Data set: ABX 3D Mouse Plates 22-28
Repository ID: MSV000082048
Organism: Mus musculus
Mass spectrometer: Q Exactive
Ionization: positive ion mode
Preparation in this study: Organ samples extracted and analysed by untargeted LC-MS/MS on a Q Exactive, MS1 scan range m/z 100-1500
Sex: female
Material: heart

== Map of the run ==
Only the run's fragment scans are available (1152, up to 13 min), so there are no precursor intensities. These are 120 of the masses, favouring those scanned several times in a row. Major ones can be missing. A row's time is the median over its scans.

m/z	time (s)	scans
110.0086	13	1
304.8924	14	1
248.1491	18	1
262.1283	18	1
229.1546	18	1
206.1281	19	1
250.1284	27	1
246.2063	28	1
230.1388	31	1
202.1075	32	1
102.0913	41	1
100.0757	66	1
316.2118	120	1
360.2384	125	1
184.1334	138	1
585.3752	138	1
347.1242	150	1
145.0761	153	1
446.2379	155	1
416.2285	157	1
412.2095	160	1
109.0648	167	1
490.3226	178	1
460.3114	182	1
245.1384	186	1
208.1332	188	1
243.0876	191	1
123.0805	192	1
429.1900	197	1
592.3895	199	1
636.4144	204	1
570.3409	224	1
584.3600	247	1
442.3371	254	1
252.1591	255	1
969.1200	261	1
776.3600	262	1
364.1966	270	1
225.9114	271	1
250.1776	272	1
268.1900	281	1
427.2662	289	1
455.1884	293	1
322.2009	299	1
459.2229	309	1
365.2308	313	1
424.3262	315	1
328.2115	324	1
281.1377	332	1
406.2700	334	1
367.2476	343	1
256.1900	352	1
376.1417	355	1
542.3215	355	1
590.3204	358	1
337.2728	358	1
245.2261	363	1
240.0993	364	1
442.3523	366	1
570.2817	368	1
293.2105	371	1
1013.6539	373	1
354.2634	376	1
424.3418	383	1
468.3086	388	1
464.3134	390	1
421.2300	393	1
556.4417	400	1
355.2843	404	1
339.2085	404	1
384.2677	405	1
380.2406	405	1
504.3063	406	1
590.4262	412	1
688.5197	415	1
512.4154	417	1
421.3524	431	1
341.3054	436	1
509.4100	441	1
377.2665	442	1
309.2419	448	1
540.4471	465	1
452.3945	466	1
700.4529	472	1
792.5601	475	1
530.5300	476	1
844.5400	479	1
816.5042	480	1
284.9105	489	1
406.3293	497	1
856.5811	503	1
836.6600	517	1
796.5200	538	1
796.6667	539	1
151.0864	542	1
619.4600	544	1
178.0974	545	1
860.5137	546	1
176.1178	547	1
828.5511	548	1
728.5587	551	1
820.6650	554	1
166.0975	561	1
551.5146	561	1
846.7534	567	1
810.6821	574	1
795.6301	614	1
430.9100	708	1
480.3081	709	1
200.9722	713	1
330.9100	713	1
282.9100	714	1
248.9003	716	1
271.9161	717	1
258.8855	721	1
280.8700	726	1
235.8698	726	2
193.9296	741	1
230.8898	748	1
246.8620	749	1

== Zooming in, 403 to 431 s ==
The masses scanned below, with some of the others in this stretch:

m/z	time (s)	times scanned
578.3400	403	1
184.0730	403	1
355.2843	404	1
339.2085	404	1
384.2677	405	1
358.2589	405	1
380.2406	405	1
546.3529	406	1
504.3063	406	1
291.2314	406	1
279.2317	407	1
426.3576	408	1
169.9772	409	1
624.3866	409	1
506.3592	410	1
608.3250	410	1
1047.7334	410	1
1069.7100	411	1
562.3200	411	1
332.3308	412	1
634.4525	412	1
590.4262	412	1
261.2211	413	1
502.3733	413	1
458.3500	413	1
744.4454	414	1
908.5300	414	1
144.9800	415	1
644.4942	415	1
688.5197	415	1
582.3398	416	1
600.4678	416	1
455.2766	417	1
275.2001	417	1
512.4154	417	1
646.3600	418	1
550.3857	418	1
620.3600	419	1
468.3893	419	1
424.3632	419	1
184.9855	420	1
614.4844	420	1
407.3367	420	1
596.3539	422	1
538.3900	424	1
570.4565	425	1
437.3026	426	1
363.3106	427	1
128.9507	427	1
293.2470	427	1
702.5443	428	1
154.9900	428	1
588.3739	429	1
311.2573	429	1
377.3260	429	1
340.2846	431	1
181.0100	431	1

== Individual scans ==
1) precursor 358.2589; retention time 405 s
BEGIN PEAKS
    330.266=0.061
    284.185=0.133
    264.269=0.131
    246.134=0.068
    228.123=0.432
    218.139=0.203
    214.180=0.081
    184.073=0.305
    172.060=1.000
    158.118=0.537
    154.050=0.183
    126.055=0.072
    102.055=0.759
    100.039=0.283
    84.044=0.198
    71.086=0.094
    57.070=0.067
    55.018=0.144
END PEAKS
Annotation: Low-mass fragments fit 158.118 C8H16NO2+, 154.050 C7H8NO3+, 126.055 C6H8NO2+, 102.055 C4H8NO2+, 100.039 C4H6NO2+, 84.044 C4H6NO+, 71.086 C5H11+, 57.070 C4H9+, 55.018 C3H3O+. Often a marker: 84.044 (glutamate or glutamine fragment); isomers are possible. No confident formula. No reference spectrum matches.

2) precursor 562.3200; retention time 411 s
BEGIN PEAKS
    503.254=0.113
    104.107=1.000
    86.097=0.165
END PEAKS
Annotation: Low-mass fragments fit 104.107 C5H14NO+, 86.097 C5H12N+. Often a marker: 104.107 (choline), 86.097 (leucine or isoleucine immonium); isomers are possible. Tentative formulas, best first: C27H48NO11+ 0.16. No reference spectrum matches.

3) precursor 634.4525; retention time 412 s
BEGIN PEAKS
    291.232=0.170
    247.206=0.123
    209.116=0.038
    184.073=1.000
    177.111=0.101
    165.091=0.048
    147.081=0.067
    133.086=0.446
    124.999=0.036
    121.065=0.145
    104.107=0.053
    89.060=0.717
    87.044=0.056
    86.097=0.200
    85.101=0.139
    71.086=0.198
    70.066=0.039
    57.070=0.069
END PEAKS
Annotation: Low-mass fragments fit 133.086 C6H13O3+, 121.065 C8H9O+, 104.107 C5H14NO+, 89.060 C4H9O2+, 87.044 C4H7O2+, 86.097 C5H12N+, 85.101 C6H13+, 71.086 C5H11+, 57.070 C4H9+. Often a marker: 133.086 (polyethylene glycol unit), 89.060 (polyethylene glycol unit); isomers are possible. No confident formula. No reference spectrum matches.

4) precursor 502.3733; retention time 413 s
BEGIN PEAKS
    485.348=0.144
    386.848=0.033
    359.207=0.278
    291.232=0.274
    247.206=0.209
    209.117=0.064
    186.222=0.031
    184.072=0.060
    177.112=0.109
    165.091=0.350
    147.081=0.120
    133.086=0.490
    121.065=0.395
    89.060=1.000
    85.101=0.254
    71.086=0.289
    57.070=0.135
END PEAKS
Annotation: Ion formula C27H52NO7+; adduct and structure open.
Peak assignments: 485.348 C27H49O7+ loss of NH3 | 359.207 C18H31O7+ | 247.206 C17H27O+ | 209.117 C12H17O3+ | 165.091 C10H13O2+ | 147.081 C10H11O+ | 121.065 C8H9O+ | 85.101 C6H13+ | 71.086 C5H11+ | 57.070 C4H9+

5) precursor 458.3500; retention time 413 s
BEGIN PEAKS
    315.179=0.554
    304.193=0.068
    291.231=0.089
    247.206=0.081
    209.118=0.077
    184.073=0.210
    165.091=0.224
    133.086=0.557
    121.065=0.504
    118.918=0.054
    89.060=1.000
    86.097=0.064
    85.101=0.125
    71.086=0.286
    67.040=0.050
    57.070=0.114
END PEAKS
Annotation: Likely formula C25H44O6 ([M+NH4]+, ion C25H48NO6+).
Peak assignments: 247.206 C17H27O+ | 209.118 C12H17O3+ | 165.091 C10H13O2+ | 121.065 C8H9O+ | 85.101 C6H13+ | 71.086 C5H11+ | 57.070 C4H9+
Structure candidates for C25H44O6 [M+NH4]+, most likely first: CCCCCCC(C)(C)c1ccc(OCCOCCOCCOCCOCCO)cc1 0.28 | CCCCCCCCCc1ccc(OCCOCCOCCOCCOCCO)cc1 0.14 | something else 0.58

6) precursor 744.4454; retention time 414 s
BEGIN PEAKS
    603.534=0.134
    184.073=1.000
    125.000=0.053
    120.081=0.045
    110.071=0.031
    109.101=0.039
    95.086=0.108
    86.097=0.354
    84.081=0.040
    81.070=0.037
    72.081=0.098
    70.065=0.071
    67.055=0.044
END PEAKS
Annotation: Low-mass fragments fit 95.086 C7H11+, 86.097 C5H12N+, 72.081 C4H10N+, 70.065 C4H8N+. No confident formula. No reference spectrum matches.

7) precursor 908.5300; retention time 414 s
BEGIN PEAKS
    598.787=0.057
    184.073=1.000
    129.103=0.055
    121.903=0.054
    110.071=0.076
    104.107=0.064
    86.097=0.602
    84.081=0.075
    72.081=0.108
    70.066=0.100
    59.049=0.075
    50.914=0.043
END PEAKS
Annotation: Low-mass fragments fit 129.103 C6H13N2O+, 110.071 C5H8N3+, 104.107 C5H14NO+, 86.097 C5H12N+, 84.081 C5H10N+, 72.081 C4H10N+, 70.066 C4H8N+, 59.049 C3H7O+. No confident formula. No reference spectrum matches.

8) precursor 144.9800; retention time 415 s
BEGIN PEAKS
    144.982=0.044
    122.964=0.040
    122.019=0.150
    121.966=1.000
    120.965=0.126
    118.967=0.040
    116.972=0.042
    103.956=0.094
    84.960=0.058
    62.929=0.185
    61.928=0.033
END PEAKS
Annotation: Reads as inorganic or metal-containing ion.

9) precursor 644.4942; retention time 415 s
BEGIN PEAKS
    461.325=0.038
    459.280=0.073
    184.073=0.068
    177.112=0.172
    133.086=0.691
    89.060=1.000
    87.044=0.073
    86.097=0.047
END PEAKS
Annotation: Likely formula C32H66O11 ([M+NH4]+, ion C32H70NO11+).
Peak assignments: 459.280 C20H43O11+ | 177.112 C8H17O4+ | 133.086 C6H13O3+ | 89.060 C4H9O2+ | 87.044 C4H7O2+
Structure candidates for C32H66O11 [M+NH4]+, most likely first: CCCCCCCCCCCCOCCOCCOCCOCCOCCOCCOCCOCCOCCOCCO 0.37 | CC(C)CC(C)CC(CC(C)C)OCCOCCOCCOCCOCCOCCOCCOCCOCCOCCO 0.06 | CCCCCCCCCCC(C)OCCOCCOCCOCCOCCOCCOCCOCCOCCOCCO (in silico) 0.04 | something else 0.53

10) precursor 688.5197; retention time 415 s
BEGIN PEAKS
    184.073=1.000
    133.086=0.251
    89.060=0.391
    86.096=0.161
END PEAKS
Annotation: Low-mass fragments fit 133.086 C6H13O3+, 89.060 C4H9O2+, 86.096 C5H12N+. Often a marker: 133.086 (polyethylene glycol unit), 89.060 (polyethylene glycol unit); isomers are possible. No confident formula. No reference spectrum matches.

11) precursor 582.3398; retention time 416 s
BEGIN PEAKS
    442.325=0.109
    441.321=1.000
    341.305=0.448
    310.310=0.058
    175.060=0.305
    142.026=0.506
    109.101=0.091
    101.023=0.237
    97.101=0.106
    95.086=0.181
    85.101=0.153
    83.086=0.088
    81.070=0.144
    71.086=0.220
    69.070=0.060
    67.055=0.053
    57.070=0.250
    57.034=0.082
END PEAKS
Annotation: A weak lead: PE 22:1;O2, C27H52NO10P, [M+H]+.
Peak assignments: 441.321 C25H45O6+ | 341.305 C21H41O3+ | 310.310 C20H40NO+ | 175.060 C7H11O5+ | 142.026 C2H9NO4P+ | 109.101 C8H13+ | 101.023 C4H5O3+ | 97.101 C7H13+ | 95.086 C7H11+ | 85.101 C6H13+ | 83.086 C6H11+ | 81.070 C6H9+ | 71.086 C5H11+ | 69.070 C5H9+ | 67.055 C5H7+ | 57.070 C4H9+ | 57.034 C3H5O+

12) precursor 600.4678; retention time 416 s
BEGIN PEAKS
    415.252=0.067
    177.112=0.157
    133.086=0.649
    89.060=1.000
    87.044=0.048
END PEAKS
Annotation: [M+NH4]+ of C30H62O10; probably Polidocanol, CCCCCCCCCCCCOCCOCCOCCOCCOCCOCCOCCOCCOCCO or a near isomer.
Peak assignments: 415.252 C18H39O10+ | 177.112 C8H17O4+ | 133.086 C6H13O3+ | 89.060 C4H9O2+ | 87.044 C4H7O2+

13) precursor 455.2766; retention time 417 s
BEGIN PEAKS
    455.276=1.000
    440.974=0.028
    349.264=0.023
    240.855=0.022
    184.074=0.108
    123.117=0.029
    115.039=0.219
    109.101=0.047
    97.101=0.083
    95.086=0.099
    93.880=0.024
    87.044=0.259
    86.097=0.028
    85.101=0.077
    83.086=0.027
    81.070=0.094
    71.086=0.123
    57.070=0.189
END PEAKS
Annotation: Low-mass fragments fit 123.117 C9H15+, 115.039 C5H7O3+, 109.101 C8H13+, 97.101 C7H13+, 95.086 C7H11+, 87.044 C4H7O2+, 86.097 C5H12N+, 85.101 C6H13+, 83.086 C6H11+, 81.070 C6H9+, 71.086 C5H11+, 57.070 C4H9+. No confident formula. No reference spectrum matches.

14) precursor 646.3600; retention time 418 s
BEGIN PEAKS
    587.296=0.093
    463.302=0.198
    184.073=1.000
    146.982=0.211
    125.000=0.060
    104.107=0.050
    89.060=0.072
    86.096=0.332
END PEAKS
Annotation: Low-mass fragments fit 89.060 C4H9O2+, 86.096 C5H12N+. No confident formula. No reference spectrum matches.

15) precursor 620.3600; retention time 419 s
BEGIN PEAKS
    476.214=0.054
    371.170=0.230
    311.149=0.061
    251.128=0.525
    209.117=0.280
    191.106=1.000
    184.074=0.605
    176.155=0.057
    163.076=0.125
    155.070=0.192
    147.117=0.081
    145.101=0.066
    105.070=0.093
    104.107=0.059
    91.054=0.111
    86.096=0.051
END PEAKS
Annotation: Low-mass fragments fit 155.070 C8H11O3+, 147.117 C11H15+, 145.101 C11H13+, 105.070 C8H9+, 104.107 C5H14NO+, 91.054 C7H7+, 86.096 C5H12N+. No confident formula. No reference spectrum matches.

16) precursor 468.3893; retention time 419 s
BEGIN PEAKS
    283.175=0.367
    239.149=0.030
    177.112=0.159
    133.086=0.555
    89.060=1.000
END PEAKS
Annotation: Likely formula C24H50O7 ([M+NH4]+, ion C24H54NO7+). Class: Organooxygen compounds.
Peak assignments: 283.175 C12H27O7+
Structure candidates for C24H50O7 [M+NH4]+, most likely first: Hexaethylene glycol monododecyl ether, CCCCCCCCCCCCOCCOCCOCCOCCOCCOCCO 0.38 | CCCCCCCCCCC(C)OCCOCCOCCOCCOCCOCCO (in silico) 0.05 | something else 0.57

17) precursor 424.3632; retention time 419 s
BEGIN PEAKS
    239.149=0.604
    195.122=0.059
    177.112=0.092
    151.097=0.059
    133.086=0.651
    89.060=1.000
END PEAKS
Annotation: [M+NH4]+ of C22H46O6; probably Laureth-5, CCCCCCCCCCCCOCCOCCOCCOCCOCCO or a near isomer.
Peak assignments: 239.149 C10H23O6+ | 195.122 C8H19O5+ | 151.097 C6H15O4+
Structure candidates for C22H46O6 [M+NH4]+, most likely first: Laureth-5, CCCCCCCCCCCCOCCOCCOCCOCCOCCO 0.49 | CCCCCCCCCCC(C)OCCOCCOCCOCCOCCO 0.17 | CCCCCCCCCC(CC)OCCOCCOCCOCCOCCO 0.09 | CCCCCCCC(CCCC)OCCOCCOCCOCCOCCO 0.04 | something else 0.21

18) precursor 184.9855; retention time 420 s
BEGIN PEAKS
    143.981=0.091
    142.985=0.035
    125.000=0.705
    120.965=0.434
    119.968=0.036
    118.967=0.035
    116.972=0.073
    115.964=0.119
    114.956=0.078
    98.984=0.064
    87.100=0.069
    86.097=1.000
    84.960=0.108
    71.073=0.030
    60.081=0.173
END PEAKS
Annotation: Reads as inorganic or metal-containing ion.

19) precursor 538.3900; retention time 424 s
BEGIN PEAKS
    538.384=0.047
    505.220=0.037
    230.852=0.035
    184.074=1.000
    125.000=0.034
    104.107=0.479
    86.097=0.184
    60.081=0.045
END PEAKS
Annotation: Low-mass fragments fit 104.107 C5H14NO+, 86.097 C5H12N+. Often a marker: 104.107 (choline); isomers are possible. Tentative formulas, best first: C34H52NO4+ 0.35. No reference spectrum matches.

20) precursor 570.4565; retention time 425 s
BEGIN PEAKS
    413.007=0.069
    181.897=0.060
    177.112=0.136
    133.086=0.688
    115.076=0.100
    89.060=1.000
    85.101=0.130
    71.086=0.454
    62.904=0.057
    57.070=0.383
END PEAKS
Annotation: [M+NH4]+ of C29H60O9; a weak lead is CCCCCCCCCCCCCOCCOCCOCCOCCOCCOCCOCCOCCO or something close to it.
Peak assignments: 177.112 C8H17O4+ | 133.086 C6H13O3+ | 115.076 C6H11O2+ | 89.060 C4H9O2+ | 85.101 C6H13+ | 71.086 C5H11+ | 57.070 C4H9+

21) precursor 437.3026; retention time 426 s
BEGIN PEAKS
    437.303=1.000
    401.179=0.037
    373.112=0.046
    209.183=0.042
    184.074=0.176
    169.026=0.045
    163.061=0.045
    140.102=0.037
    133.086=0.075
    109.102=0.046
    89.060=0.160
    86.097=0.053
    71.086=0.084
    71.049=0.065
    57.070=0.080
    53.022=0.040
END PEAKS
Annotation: Low-mass fragments fit 133.086 C6H13O3+, 109.102 C8H13+, 89.060 C4H9O2+, 86.097 C5H12N+, 71.086 C5H11+, 71.049 C4H7O+, 57.070 C4H9+. Often a marker: 133.086 (polyethylene glycol unit), 89.060 (polyethylene glycol unit); isomers are possible. No confident formula. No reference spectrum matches.

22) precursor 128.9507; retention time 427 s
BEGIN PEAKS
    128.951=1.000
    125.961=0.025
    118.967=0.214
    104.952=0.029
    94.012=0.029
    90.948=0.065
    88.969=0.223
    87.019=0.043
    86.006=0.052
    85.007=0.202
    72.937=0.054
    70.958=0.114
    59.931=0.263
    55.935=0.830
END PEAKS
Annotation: Reads as inorganic or metal-containing ion.

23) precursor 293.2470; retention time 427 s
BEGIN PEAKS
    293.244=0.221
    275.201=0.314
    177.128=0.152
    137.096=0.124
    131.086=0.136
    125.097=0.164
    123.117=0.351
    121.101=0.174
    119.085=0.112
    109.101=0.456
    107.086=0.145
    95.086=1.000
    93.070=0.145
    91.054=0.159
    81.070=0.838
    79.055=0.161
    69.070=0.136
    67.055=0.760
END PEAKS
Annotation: A weak lead: FA 18:3 methyl ester, C19H32O2, [M+H]+.
Peak assignments: 293.244 C19H33O2+ (precursor) | 177.128 C12H17O+ | 137.096 C9H13O+ | 131.086 C10H11+ | 125.097 C8H13O+ | 123.117 C9H15+ | 121.101 C9H13+ | 119.085 C9H11+ | 109.101 C8H13+ | 107.086 C8H11+ | 95.086 C7H11+ | 93.070 C7H9+ | 91.054 C7H7+ | 81.070 C6H9+ | 79.055 C6H7+ | 69.070 C5H9+ | 67.055 C5H7+

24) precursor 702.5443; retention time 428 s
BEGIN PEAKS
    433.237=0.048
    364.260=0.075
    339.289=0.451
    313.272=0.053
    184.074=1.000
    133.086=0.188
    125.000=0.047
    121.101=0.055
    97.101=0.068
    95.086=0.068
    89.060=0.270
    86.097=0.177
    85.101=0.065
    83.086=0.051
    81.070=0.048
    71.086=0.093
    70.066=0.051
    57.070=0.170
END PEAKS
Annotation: Best ion formula, uncertain: C39H77NO7P+.
Peak assignments: 433.237 C21H38O7P+ | 364.260 C18H39NO4P+ | 339.289 C21H39O3+ | 184.074 C5H15NO4P+ | 125.000 C2H6O4P+ | 121.101 C9H13+ | 97.101 C7H13+ | 95.086 C7H11+ | 86.097 C5H12N+ | 85.101 C6H13+ | 83.086 C6H11+ | 81.070 C6H9+ | 71.086 C5H11+ | 70.066 C4H8N+ | 57.070 C4H9+

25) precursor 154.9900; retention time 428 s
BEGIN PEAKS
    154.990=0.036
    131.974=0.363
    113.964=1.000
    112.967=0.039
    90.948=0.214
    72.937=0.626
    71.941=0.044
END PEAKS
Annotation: Reads as inorganic or metal-containing ion.

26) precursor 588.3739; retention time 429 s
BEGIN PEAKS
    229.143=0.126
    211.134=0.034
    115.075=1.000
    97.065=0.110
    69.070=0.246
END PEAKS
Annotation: Low-mass fragments fit 115.075 C6H11O2+, 97.065 C6H9O+, 69.070 C5H9+. No confident formula. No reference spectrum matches.

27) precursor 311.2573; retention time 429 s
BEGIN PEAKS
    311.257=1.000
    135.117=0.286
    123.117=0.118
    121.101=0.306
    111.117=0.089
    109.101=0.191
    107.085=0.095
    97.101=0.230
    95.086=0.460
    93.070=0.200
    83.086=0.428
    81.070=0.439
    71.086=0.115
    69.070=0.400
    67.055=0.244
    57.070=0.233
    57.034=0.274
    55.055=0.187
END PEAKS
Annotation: A weak lead: MG 16:1, C19H36O4, [M+H-H2O]+.
Peak assignments: 311.257 C19H35O3+ (precursor) | 135.117 C10H15+ | 123.117 C9H15+ | 121.101 C9H13+ | 111.117 C8H15+ | 109.101 C8H13+ | 107.085 C8H11+ | 97.101 C7H13+ | 95.086 C7H11+ | 93.070 C7H9+ | 83.086 C6H11+ | 81.070 C6H9+ | 71.086 C5H11+ | 69.070 C5H9+ | 67.055 C5H7+ | 57.070 C4H9+ | 57.034 C3H5O+ | 55.055 C4H7+

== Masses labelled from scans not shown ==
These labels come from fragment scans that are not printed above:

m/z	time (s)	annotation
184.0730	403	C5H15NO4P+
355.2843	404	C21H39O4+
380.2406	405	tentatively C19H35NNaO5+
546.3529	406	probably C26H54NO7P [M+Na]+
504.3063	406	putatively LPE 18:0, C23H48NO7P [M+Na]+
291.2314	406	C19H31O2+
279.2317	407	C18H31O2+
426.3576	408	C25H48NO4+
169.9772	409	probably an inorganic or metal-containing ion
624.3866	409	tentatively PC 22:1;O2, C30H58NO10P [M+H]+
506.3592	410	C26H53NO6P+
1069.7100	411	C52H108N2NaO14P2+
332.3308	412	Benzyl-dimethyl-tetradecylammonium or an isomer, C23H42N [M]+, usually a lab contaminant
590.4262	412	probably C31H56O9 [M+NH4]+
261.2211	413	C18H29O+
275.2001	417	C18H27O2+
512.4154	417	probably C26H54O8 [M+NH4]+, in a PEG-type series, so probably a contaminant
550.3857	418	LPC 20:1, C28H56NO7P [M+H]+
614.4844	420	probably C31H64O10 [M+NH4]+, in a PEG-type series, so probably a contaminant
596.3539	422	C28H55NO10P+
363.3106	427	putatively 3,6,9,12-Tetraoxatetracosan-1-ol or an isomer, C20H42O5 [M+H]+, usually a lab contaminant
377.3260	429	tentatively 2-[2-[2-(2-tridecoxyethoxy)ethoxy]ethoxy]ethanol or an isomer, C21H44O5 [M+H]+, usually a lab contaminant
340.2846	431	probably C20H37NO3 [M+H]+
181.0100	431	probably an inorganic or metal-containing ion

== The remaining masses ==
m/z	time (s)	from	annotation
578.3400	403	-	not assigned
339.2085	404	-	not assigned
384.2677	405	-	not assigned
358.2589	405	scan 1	not assigned
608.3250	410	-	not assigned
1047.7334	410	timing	probably [2M+H]+ of the molecule that gives 546.3529 (C26H54NO7P)
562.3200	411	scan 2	not assigned
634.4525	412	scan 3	not assigned
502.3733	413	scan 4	C27H52NO7+
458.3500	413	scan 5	probably C25H44O6 [M+NH4]+
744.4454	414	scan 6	not assigned
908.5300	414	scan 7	not assigned
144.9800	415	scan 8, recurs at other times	probably an inorganic or metal-containing ion (perhaps background, or a peak's tail)
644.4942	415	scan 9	probably C32H66O11 [M+NH4]+, in a PEG-type series, so probably a contaminant
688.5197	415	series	probably a PEG-type polymer or detergent, in a series 44.026 Da apart in neutral mass
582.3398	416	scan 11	tentatively PE 22:1;O2, C27H52NO10P [M+H]+
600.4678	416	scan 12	likely Polidocanol or an isomer, C30H62O10 [M+NH4]+, usually a lab contaminant
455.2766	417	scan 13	not assigned
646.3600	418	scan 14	not assigned
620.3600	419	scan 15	not assigned
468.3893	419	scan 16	probably C24H50O7 [M+NH4]+, in a PEG-type series, so probably a contaminant
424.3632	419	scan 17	likely Laureth-5 or an isomer, C22H46O6 [M+NH4]+, usually a lab contaminant
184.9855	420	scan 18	probably an inorganic or metal-containing ion
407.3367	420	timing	probably [M+H]+ of the molecule that gives 424.3632 (likely Laureth-5 or an isomer), usually a lab contaminant
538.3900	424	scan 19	not assigned
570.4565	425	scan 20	tentatively CCCCCCCCCCCCCOCCOCCOCCOCCOCCOCCOCCOCCO or an isomer, C29H60O9 [M+NH4]+, usually a lab contaminant
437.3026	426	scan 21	not assigned
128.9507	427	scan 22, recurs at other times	probably an inorganic or metal-containing ion (perhaps background, or a peak's tail)
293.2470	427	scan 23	tentatively FA 18:3 methyl ester, C19H32O2 [M+H]+
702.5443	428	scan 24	tentatively C39H77NO7P+
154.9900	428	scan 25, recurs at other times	probably an inorganic or metal-containing ion (perhaps background, or a peak's tail)
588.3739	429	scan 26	not assigned
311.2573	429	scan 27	tentatively MG 16:1, C19H36O4 [M+H-H2O]+

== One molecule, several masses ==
- At 406 s, 2 masses probably come from one molecule, C26H54NO7P: 546.3529 [M+Na]+ and 1047.7334 [2M+H]+.
- At 419 s, 2 masses probably come from one molecule, likely Laureth-5 or an isomer (C22H46O6), usually a lab contaminant: 424.3632 [M+NH4]+ and 407.3367 [M+H]+.